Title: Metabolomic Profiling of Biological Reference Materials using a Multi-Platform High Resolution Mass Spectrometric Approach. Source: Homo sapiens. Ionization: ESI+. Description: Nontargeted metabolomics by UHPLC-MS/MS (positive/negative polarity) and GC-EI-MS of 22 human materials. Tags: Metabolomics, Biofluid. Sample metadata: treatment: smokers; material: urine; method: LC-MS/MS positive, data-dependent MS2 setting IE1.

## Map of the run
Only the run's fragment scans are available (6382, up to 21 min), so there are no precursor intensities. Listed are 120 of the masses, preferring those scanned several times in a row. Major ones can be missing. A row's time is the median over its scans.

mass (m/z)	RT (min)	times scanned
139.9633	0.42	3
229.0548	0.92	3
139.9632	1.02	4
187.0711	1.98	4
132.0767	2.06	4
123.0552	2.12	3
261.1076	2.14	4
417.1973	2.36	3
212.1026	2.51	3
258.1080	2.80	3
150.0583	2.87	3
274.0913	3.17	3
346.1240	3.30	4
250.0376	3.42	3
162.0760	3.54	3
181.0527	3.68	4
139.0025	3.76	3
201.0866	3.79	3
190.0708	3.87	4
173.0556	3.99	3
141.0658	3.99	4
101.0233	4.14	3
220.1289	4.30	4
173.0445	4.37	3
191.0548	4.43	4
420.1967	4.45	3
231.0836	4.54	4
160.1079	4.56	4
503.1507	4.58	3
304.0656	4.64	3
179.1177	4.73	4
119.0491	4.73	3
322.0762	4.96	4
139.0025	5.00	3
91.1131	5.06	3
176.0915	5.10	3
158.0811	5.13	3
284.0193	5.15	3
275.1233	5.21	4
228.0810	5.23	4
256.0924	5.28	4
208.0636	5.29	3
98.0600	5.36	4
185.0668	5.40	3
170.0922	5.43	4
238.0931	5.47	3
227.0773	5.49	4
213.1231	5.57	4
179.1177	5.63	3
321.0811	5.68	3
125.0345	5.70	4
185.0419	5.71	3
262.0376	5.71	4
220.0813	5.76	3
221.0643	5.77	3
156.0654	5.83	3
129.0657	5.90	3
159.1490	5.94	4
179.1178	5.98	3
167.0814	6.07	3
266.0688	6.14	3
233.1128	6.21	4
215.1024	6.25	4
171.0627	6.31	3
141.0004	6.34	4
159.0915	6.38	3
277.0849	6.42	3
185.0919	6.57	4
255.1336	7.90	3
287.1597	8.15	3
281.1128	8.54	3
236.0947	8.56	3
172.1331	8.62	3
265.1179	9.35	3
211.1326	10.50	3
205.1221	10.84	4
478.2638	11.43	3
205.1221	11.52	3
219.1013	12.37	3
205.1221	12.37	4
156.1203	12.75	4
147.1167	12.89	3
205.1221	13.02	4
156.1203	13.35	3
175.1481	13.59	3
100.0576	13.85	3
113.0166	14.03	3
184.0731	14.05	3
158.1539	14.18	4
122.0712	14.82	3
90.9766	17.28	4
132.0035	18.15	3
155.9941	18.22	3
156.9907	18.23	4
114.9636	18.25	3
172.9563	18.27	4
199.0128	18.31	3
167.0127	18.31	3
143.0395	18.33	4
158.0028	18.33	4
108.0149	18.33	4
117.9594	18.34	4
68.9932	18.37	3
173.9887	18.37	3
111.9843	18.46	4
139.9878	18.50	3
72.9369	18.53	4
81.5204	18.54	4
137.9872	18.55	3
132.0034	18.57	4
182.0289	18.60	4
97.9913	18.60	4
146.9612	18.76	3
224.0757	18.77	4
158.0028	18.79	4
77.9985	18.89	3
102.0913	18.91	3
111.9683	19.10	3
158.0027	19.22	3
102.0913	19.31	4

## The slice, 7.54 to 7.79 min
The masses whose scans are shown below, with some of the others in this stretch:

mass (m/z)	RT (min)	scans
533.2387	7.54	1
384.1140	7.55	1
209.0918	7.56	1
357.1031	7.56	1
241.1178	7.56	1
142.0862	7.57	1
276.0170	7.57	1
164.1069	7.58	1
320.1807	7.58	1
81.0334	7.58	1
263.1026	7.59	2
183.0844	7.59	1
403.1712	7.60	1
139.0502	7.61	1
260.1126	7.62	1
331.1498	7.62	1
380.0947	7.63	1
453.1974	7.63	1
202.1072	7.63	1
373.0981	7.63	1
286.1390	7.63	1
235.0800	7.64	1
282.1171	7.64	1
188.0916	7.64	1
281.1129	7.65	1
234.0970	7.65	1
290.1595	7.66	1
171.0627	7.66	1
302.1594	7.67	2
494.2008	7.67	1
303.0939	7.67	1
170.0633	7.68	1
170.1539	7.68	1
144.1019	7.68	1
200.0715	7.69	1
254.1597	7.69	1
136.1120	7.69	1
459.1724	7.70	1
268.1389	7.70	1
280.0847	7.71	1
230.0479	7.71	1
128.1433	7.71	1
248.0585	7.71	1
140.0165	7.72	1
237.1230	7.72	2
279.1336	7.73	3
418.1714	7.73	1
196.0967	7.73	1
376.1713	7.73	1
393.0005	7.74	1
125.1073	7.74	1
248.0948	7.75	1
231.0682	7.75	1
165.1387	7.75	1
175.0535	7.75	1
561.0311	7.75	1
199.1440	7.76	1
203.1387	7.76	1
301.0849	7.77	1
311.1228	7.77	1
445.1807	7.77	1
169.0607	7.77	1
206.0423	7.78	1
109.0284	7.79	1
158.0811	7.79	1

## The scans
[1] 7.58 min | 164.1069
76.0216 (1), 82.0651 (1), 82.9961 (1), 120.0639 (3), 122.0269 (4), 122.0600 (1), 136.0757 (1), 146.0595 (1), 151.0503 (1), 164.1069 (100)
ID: Best ion formula, uncertain: C10H14NO+.

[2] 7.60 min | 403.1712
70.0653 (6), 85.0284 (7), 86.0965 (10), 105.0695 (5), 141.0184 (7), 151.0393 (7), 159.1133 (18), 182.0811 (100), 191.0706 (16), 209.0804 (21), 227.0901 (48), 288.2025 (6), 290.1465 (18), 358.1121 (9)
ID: By mass alone: 159.1133 C7H15N2O2+, 141.0184 C6H5O4+, 105.0695 C8H9+, 86.0965 C5H12N+, 85.0284 C4H5O2+, 70.0653 C4H8N+.

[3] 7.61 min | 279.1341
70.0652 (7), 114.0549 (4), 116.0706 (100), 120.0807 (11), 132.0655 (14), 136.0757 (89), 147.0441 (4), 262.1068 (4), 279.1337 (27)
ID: tyrosyl-proline, C14H18N2O4, [M+H]+, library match (level 2). SMILES NC(Cc1ccc(O)cc1)C(=O)N1CCCC1C(=O)O.
Peak formulas, by exact mass:
70.0652 C4H8N+ pyrrolinium (proline/pyrrolidine immonium)
114.0549 C5H8NO2+
116.0706 C5H10NO2+
120.0807 C8H10N+ phenylalanine immonium
132.0655 C5H10NO3+
136.0757 C8H10NO+ tyrosine immonium
147.0441 C9H7O2+
262.1068 C14H16NO4+
279.1337 C14H19N2O4+ precursor

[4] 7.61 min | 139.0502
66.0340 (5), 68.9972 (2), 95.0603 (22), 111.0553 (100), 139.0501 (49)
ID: Likely formula C6H6N2O2 ([M+H]+, ion C6H7N2O2+). Likely class: Diazines.
Chance of each structure for C6H6N2O2 [M+H]+:
5-methylpyrazine-2-carboxylic acid, Cc1cnc(C(=O)O)cn1 0.13
something else 0.87
Peak formulas, by exact mass:
66.0340 C4H4N+
95.0603 C5H7N2+
111.0553 C5H7N2O+
139.0501 C6H7N2O2+ precursor

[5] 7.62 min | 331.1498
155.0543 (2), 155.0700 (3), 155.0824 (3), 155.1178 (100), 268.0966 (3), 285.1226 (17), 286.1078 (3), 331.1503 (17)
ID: Best ion formula, uncertain: C14H23N2O7+. Another ion of the same compound would help confirm this.
Peak formulas, by exact mass:
155.1178 C8H15N2O+
331.1503 C14H23N2O7+ precursor

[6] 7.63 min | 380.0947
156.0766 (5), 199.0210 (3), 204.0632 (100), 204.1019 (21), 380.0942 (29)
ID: Likely formula C15H19NO9 ([M+Na]+, ion C15H19NNaO9+).
Chance of each structure for C15H19NO9 [M+Na]+:
COc1cc(NC(C)=O)ccc1OC1OC(C(=O)O)C(O)C(O)C1O 0.11
2-methoxyacetaminophen glucuronide, COc1cc(OC2OC(C(=O)O)C(O)C(O)C2O)ccc1NC(C)=O 0.05
CC(=O)Nc1cc(O)c(C)cc1OC1OC(C(=O)O)C(O)C(O)C1O 0.04
something else 0.80
Peak formulas, by exact mass:
204.0632 C9H11NNaO3+
204.1019 C12H14NO2+
380.0942 C15H19NNaO9+ precursor

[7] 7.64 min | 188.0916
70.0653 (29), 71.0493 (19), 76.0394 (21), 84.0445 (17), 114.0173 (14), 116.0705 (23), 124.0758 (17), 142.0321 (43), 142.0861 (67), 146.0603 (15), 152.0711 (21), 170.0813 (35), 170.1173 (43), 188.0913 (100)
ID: Likely formula C8H13NO4 ([M+H]+, ion C8H14NO4+).
Peak formulas, by exact mass:
70.0653 C4H8N+
71.0493 C4H7O+
76.0394 C2H6NO2+
84.0445 C4H6NO+
116.0705 C5H10NO2+
124.0758 C7H10NO+
142.0861 C7H12NO2+
152.0711 C8H10NO2+
170.0813 C8H12NO3+
188.0913 C8H14NO4+ precursor

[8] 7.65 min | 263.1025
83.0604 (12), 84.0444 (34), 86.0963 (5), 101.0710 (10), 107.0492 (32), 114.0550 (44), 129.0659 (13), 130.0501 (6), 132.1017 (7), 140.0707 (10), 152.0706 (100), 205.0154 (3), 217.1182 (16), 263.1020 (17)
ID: The ion is C13H15N2O4+.
Peak formulas, by exact mass:
83.0604 C4H7N2+
84.0444 C4H6NO+
101.0710 C4H9N2O+
107.0492 C7H7O+
114.0550 C5H8NO2+
129.0659 C5H9N2O2+
130.0501 C5H8NO3+
140.0707 C7H10NO2+
152.0706 C8H10NO2+
263.1020 C13H15N2O4+ precursor

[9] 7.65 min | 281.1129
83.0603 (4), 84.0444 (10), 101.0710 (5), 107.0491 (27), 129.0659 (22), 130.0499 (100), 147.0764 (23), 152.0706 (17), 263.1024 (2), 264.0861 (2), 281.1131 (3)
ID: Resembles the [M+H]+ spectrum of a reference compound (NC(=O)CCC(NC(=O)CCc1ccccc1)C(=O)O, m/z 279.1339); the precursor differs by +O -CH2. 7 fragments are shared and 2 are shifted. Formula C13H16N2O5, [M+H]+.
Peak formulas, by exact mass:
83.0603 C4H7N2+
84.0444 C4H6NO+
101.0710 C4H9N2O+
107.0491 C7H7O+
129.0659 C5H9N2O2+
130.0499 C5H8NO3+
147.0764 C5H11N2O3+
152.0706 C8H10NO2+
263.1024 C13H15N2O4+
264.0861 C13H14NO5+
281.1131 C13H17N2O5+ precursor

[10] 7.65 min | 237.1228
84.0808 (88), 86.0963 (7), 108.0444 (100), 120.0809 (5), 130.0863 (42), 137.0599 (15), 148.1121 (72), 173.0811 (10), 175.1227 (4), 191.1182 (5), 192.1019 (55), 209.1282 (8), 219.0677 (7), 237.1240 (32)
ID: The ion is C12H17N2O3+.
Peak formulas, by exact mass:
84.0808 C5H10N+
86.0963 C5H12N+
108.0444 C6H6NO+
120.0809 C8H10N+
130.0863 C6H12NO2+
137.0599 C8H9O2+
148.1121 C10H14N+
175.1227 C11H15N2+
191.1182 C11H15N2O+
192.1019 C11H14NO2+
209.1282 C11H17N2O2+
237.1240 C12H17N2O3+ precursor

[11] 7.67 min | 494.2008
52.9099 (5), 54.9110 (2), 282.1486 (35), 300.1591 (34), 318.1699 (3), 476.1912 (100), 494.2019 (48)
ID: Best ion formula, uncertain: C24H32NO10+.
Peak formulas, by exact mass:
282.1486 C18H20NO2+
300.1591 C18H22NO3+
476.1912 C24H30NO9+
494.2019 C24H32NO10+ precursor

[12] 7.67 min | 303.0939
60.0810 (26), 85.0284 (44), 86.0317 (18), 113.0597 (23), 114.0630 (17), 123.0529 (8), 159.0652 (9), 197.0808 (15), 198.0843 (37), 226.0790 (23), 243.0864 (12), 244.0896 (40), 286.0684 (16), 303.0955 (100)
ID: Elutes with scan 9, and the two masses fit one molecule, C13H16N2O5, as [M+H]+ there and [M+Na]+ here. Going by this scan only: Ranked ion formulas (unconfirmed): C8H20N2O8P+ 0.27. Losses from the precursor: NH3 to 286.0684. By mass alone: 159.0652 C7H11O4+, 113.0597 C6H9O2+, 85.0284 C4H5O2+, 60.0810 C3H10N+.

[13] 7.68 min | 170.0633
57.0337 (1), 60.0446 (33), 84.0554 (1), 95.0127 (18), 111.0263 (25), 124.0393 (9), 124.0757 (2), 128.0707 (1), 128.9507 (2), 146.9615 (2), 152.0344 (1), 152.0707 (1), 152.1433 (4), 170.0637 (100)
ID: Likely formula C8H11NOS ([M+H]+, ion C8H12NOS+).
Peak formulas, by exact mass:
60.0446 C2H6NO+
111.0263 C6H7S+
124.0757 C7H10NO+
170.0637 C8H12NOS+ precursor

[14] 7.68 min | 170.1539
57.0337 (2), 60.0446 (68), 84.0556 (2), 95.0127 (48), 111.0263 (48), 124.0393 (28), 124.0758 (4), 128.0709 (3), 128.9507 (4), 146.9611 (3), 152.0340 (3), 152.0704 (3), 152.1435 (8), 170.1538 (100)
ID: Likely formula C10H19NO ([M+H]+, ion C10H20NO+).

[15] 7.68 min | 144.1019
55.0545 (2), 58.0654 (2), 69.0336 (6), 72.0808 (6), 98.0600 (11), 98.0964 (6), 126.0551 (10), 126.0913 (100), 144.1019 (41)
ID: The ion is C7H14NO2+.
Peak formulas, by exact mass:
69.0336 C4H5O+
72.0808 C4H10N+
98.0600 C5H8NO+
98.0964 C6H12N+
126.0913 C7H12NO+
144.1019 C7H14NO2+ precursor

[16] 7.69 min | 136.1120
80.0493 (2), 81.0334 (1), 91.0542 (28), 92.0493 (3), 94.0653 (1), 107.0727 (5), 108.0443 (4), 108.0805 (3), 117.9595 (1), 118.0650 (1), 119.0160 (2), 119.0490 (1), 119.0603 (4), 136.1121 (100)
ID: The ion is C9H14N+.
Peak formulas, by exact mass:
80.0493 C5H6N+
91.0542 C7H7+
92.0493 C6H6N+
107.0727 C7H9N+•
108.0805 C7H10N+
136.1121 C9H14N+ precursor

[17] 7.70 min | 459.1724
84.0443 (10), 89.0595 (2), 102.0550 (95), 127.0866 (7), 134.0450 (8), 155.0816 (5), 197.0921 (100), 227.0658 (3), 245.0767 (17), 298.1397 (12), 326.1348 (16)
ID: Ranked ion formulas (unconfirmed): C18H27N4O10+ 0.14. By mass alone: 155.0816 C7H11N2O2+, 127.0866 C6H11N2O+, 102.0550 C4H8NO2+, 84.0443 C4H6NO+.

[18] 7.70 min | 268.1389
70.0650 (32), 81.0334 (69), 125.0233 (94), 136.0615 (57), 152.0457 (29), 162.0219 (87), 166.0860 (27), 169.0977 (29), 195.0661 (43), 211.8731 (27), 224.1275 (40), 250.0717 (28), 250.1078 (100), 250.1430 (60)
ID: By mass alone: 169.0977 C8H13N2O2+, 152.0457 C6H6N3O2+, 136.0615 C5H6N5+, 70.0650 C4H8N+.

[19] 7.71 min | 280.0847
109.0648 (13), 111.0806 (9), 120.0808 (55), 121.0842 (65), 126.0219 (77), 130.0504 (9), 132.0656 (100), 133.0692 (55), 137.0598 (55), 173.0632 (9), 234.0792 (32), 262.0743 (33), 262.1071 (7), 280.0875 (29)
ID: A weak lead: FA 8:2;O2 amide of taurine, C10H17NO6S, [M+H]+.
Peak formulas, by exact mass:
109.0648 C7H9O+
111.0806 C7H11O+
120.0808 C8H10N+
126.0219 C2H8NO3S+
130.0504 C5H8NO3+
132.0656 C5H10NO3+
137.0598 C8H9O2+
173.0632 C8H13O2S+
234.0792 C9H16NO4S+
262.0743 C10H16NO5S+
280.0875 C10H18NO6S+ precursor

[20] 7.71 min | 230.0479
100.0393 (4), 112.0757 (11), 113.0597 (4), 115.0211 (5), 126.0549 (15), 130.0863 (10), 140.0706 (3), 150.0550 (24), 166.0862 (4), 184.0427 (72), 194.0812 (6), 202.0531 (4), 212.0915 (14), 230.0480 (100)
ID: The ion is C9H12NO4S+. Likely class: Carboxylic acids and derivatives.
Peak formulas, by exact mass:
100.0393 C4H6NO2+
112.0757 C6H10NO+
113.0597 C6H9O2+
115.0211 C5H7OS+
126.0549 C6H8NO2+
130.0863 C6H12NO2+
150.0550 C8H8NO2+
166.0862 C9H12NO2+
184.0427 C8H10NO2S+
202.0531 C8H12NO3S+
230.0480 C9H12NO4S+ precursor

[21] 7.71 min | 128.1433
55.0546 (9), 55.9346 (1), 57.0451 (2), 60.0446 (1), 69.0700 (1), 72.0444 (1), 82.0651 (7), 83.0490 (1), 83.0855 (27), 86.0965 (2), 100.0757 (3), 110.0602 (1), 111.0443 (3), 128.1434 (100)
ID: The ion is C8H18N+.
Peak formulas, by exact mass:
55.0546 C4H7+
69.0700 C5H9+
83.0855 C6H11+
86.0965 C5H12N+
128.1434 C8H18N+ precursor

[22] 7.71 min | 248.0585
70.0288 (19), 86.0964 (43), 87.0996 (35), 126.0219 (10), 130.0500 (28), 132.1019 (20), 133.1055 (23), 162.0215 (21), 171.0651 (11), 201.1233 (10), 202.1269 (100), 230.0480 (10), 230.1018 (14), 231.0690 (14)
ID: The ion is C9H14NO5S+. Another ion of the same compound would help confirm this.

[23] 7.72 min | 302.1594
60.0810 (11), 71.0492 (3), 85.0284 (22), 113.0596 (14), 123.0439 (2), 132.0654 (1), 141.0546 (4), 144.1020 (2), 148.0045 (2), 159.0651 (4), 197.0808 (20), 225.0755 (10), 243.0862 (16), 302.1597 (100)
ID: Level 3: CAR 7:2;O2 | C14H23NO6 | [M+H]+. Only the carbons, unsaturation and extra oxygens of the chain are known.
Peak formulas, by exact mass:
60.0810 C3H10N+
71.0492 C4H7O+
85.0284 C4H5O2+
113.0596 C6H9O2+
123.0439 C7H7O2+
141.0546 C7H9O3+
144.1020 C7H14NO2+
159.0651 C7H11O4+
197.0808 C10H13O4+
225.0755 C11H13O5+
243.0862 C11H15O6+
302.1597 C14H24NO6+ precursor

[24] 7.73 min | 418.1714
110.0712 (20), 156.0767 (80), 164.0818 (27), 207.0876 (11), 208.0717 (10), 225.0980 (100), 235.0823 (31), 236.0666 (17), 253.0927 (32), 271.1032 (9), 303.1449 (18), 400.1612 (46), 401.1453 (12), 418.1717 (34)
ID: [M+H]+ of C19H23N5O6; a weak lead is NC(CC(=O)O)C(=O)NC(Cc1cnc[nH]1)C(=O)NC(Cc1ccccc1)C(=O)O or something close to it.
Chance of each structure for C19H23N5O6 [M+H]+:
NC(CC(=O)O)C(=O)NC(Cc1cnc[nH]1)C(=O)NC(Cc1ccccc1)C(=O)O 0.26
something else 0.74
Peak formulas, by exact mass:
110.0712 C5H8N3+
156.0767 C6H10N3O2+
164.0818 C8H10N3O+
207.0876 C9H11N4O2+
208.0717 C9H10N3O3+
225.0980 C9H13N4O3+
235.0823 C10H11N4O3+
236.0666 C10H10N3O4+
253.0927 C10H13N4O4+
271.1032 C10H15N4O5+
303.1449 C15H19N4O3+
400.1612 C19H22N5O5+
401.1453 C19H21N4O6+
418.1717 C19H24N5O6+ precursor

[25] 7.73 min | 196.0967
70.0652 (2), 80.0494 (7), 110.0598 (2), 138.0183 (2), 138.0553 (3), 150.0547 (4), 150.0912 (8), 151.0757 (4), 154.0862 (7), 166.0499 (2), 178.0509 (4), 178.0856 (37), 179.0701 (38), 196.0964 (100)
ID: Likely formula C10H13NO3 ([M+H]+, ion C10H14NO3+).
Peak formulas, by exact mass:
70.0652 C4H8N+
80.0494 C5H6N+
110.0598 C6H8NO+
138.0183 C6H4NO3+
138.0553 C7H8NO2+
150.0547 C8H8NO2+
150.0912 C9H12NO+
151.0757 C9H11O2+
154.0862 C8H12NO2+
166.0499 C8H8NO3+
178.0856 C10H12NO2+
179.0701 C10H11O3+
196.0964 C10H14NO3+ precursor

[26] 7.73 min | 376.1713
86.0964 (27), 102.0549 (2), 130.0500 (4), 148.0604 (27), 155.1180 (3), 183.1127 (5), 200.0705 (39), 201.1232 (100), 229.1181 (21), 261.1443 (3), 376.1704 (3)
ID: Likely formula C15H25N3O8 ([M+H]+, ion C15H26N3O8+).
Chance of each structure for C15H25N3O8 [M+H]+:
Asp-Ile-Glu, CCC(C)C(NC(=O)C(N)CC(=O)O)C(=O)NC(CCC(=O)O)C(=O)O 0.11
Asp-Leu-Glu, CC(C)CC(NC(=O)C(N)CC(=O)O)C(=O)NC(CCC(=O)O)C(=O)O 0.09
CC(C)CC(NC(=O)CC(N)C(=O)O)C(=O)NC(CCC(=O)O)C(=O)O (in silico) 0.04
something else 0.76
Peak formulas, by exact mass:
86.0964 C5H12N+
148.0604 C5H10NO4+
183.1127 C9H15N2O2+
200.0705 C12H10NO2+
201.1232 C9H17N2O3+
229.1181 C10H17N2O4+
376.1704 C15H26N3O8+ precursor

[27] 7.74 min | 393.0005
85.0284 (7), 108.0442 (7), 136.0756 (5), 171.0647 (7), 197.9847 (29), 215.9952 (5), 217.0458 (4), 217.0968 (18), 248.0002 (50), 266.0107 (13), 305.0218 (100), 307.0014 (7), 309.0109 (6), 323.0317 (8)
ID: By mass alone: 108.0442 C6H6NO+, 85.0284 C4H5O2+.

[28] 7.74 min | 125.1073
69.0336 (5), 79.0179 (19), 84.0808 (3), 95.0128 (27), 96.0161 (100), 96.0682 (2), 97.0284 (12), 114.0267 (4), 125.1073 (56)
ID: Best ion formula, uncertain: C7H13N2+. Another ion of the same compound would help confirm this. Some main peaks are unassigned, so the spectrum may be mixed.

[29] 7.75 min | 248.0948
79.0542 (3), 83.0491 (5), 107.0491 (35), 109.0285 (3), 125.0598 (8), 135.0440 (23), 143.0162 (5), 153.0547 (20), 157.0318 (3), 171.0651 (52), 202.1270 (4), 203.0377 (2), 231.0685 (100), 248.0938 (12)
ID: The ion is C10H18NO4S+.
Peak formulas, by exact mass:
83.0491 C5H7O+
107.0491 C7H7O+
125.0598 C7H9O2+
135.0440 C8H7O2+
143.0162 C6H7O2S+
153.0547 C8H9O3+
171.0651 C8H11O4+
231.0685 C10H15O4S+
248.0938 C10H18NO4S+ precursor

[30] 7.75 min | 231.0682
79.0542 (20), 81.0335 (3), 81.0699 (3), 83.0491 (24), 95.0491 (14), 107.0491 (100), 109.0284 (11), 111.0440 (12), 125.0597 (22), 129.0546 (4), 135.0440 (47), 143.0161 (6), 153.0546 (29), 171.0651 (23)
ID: Best ion formula, uncertain: C10H15O4S+.
Peak formulas, by exact mass:
79.0542 C6H7+
83.0491 C5H7O+
95.0491 C6H7O+
107.0491 C7H7O+
109.0284 C6H5O2+
111.0440 C6H7O2+
125.0597 C7H9O2+
135.0440 C8H7O2+
143.0161 C6H7O2S+
153.0546 C8H9O3+
171.0651 C8H11O4+

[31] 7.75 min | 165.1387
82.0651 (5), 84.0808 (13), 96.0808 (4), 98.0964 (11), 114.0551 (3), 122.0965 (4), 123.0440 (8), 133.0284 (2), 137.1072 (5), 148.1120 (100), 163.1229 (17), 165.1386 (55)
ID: Likely formula C10H16N2 ([M+H]+, ion C10H17N2+).
Chance of each structure for C10H16N2 [M+H]+:
2-(1-methylpyrrol-2-yl)piperidine, Cn1cccc1C1CCCCN1 0.07
6-(pyrrolidin-2-ylidenemethyl)-2,3,4,5-tetrahydropyridine, C(=C1CCCN1)C1=NCCCC1 0.04
something else 0.89
Peak formulas, by exact mass:
82.0651 C5H8N+
84.0808 C5H10N+
98.0964 C6H12N+
137.1072 C8H13N2+
148.1120 C10H14N+
165.1386 C10H17N2+ precursor

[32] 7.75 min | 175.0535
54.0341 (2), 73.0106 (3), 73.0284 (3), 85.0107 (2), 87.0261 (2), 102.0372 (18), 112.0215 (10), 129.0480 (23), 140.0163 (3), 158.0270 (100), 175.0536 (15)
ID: The ion is C6H11N2O2S+. Likely class: Carboxylic acids and derivatives. Possibly formed in the source.
Peak formulas, by exact mass:
102.0372 C4H8NS+
112.0215 C5H6NS+
129.0480 C5H9N2S+
158.0270 C6H8NO2S+
175.0536 C6H11N2O2S+ precursor

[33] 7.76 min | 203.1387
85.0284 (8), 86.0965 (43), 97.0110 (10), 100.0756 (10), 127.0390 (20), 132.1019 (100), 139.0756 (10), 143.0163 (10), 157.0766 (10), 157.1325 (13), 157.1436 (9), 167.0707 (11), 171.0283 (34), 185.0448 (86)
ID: [M+H]+ of C9H18N2O3; a weak lead is Ala-Leu, CC(C)CC(NC(=O)C(C)N)C(=O)O or something close to it.

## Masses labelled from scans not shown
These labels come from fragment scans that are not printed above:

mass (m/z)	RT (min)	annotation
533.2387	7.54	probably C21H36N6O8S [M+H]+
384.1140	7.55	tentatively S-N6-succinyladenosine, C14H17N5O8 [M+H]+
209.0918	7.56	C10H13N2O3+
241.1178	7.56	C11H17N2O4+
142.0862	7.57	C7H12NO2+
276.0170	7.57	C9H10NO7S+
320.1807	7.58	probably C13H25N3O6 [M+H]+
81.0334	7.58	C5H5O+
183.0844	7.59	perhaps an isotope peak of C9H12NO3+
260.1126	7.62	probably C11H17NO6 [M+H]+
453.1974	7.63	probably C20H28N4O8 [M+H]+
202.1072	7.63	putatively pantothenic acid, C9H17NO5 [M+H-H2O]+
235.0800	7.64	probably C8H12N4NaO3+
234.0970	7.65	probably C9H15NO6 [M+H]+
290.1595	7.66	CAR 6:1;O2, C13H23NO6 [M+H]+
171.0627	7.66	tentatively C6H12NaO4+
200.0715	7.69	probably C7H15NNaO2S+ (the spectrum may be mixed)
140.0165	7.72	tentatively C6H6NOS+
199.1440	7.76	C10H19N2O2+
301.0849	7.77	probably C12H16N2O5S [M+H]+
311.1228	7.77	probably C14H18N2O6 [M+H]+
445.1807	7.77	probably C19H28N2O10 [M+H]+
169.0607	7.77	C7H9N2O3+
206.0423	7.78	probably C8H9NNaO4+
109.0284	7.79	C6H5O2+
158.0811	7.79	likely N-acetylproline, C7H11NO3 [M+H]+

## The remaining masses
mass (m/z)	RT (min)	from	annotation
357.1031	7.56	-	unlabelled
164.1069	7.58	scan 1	tentatively C10H14NO+
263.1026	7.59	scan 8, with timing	probably [M+H-H2O]+ of the molecule that gives 281.1129 (C13H16N2O5)
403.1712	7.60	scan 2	unlabelled
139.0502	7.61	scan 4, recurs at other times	probably C6H6N2O2 [M+H]+ (perhaps background, or a peak's tail)
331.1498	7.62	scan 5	tentatively C14H23N2O7+
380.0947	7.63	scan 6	probably C15H19NO9 [M+Na]+
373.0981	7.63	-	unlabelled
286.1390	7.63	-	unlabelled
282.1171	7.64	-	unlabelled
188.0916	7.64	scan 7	probably C8H13NO4 [M+H]+
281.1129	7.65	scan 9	probably C13H16N2O5 [M+H]+
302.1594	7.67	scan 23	CAR 7:2;O2, C14H23NO6 [M+H]+
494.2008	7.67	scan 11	tentatively C24H32NO10+
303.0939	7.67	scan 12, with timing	probably [M+Na]+ of the molecule that gives 281.1129 (C13H16N2O5)
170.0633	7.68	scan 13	probably C8H11NOS [M+H]+
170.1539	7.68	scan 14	probably C10H19NO [M+H]+
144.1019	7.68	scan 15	C7H14NO2+
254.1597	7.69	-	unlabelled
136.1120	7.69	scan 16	C9H14N+
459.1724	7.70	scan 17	unlabelled
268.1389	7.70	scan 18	unlabelled
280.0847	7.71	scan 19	tentatively FA 8:2;O2 amide of taurine, C10H17NO6S [M+H]+
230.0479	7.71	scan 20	C9H12NO4S+
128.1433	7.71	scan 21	C8H18N+
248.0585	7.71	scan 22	probably C9H14NO5S+
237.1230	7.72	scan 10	C12H17N2O3+
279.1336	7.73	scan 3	putatively tyrosyl-proline, C14H18N2O4 [M+H]+
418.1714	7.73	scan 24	tentatively NC(CC(=O)O)C(=O)NC(Cc1cnc[nH]1)C(=O)NC(Cc1ccccc1)C(=O)O or an isomer, C19H23N5O6 [M+H]+
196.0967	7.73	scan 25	probably C10H13NO3 [M+H]+
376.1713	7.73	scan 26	probably C15H25N3O8 [M+H]+
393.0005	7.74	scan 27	unlabelled
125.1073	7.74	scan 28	tentatively C7H13N2+ (the spectrum may be mixed)
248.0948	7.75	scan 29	C10H18NO4S+
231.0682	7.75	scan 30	tentatively C10H15O4S+
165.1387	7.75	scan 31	probably C10H16N2 [M+H]+
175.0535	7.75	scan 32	C6H11N2O2S+
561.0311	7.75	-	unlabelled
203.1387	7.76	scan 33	tentatively Ala-Leu or an isomer, C9H18N2O3 [M+H]+

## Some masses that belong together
- At 7.65 min, 3 masses probably come from one molecule, C13H16N2O5: 281.1129 [M+H]+, 303.0939 [M+Na]+ and 263.1026 [M+H-H2O]+.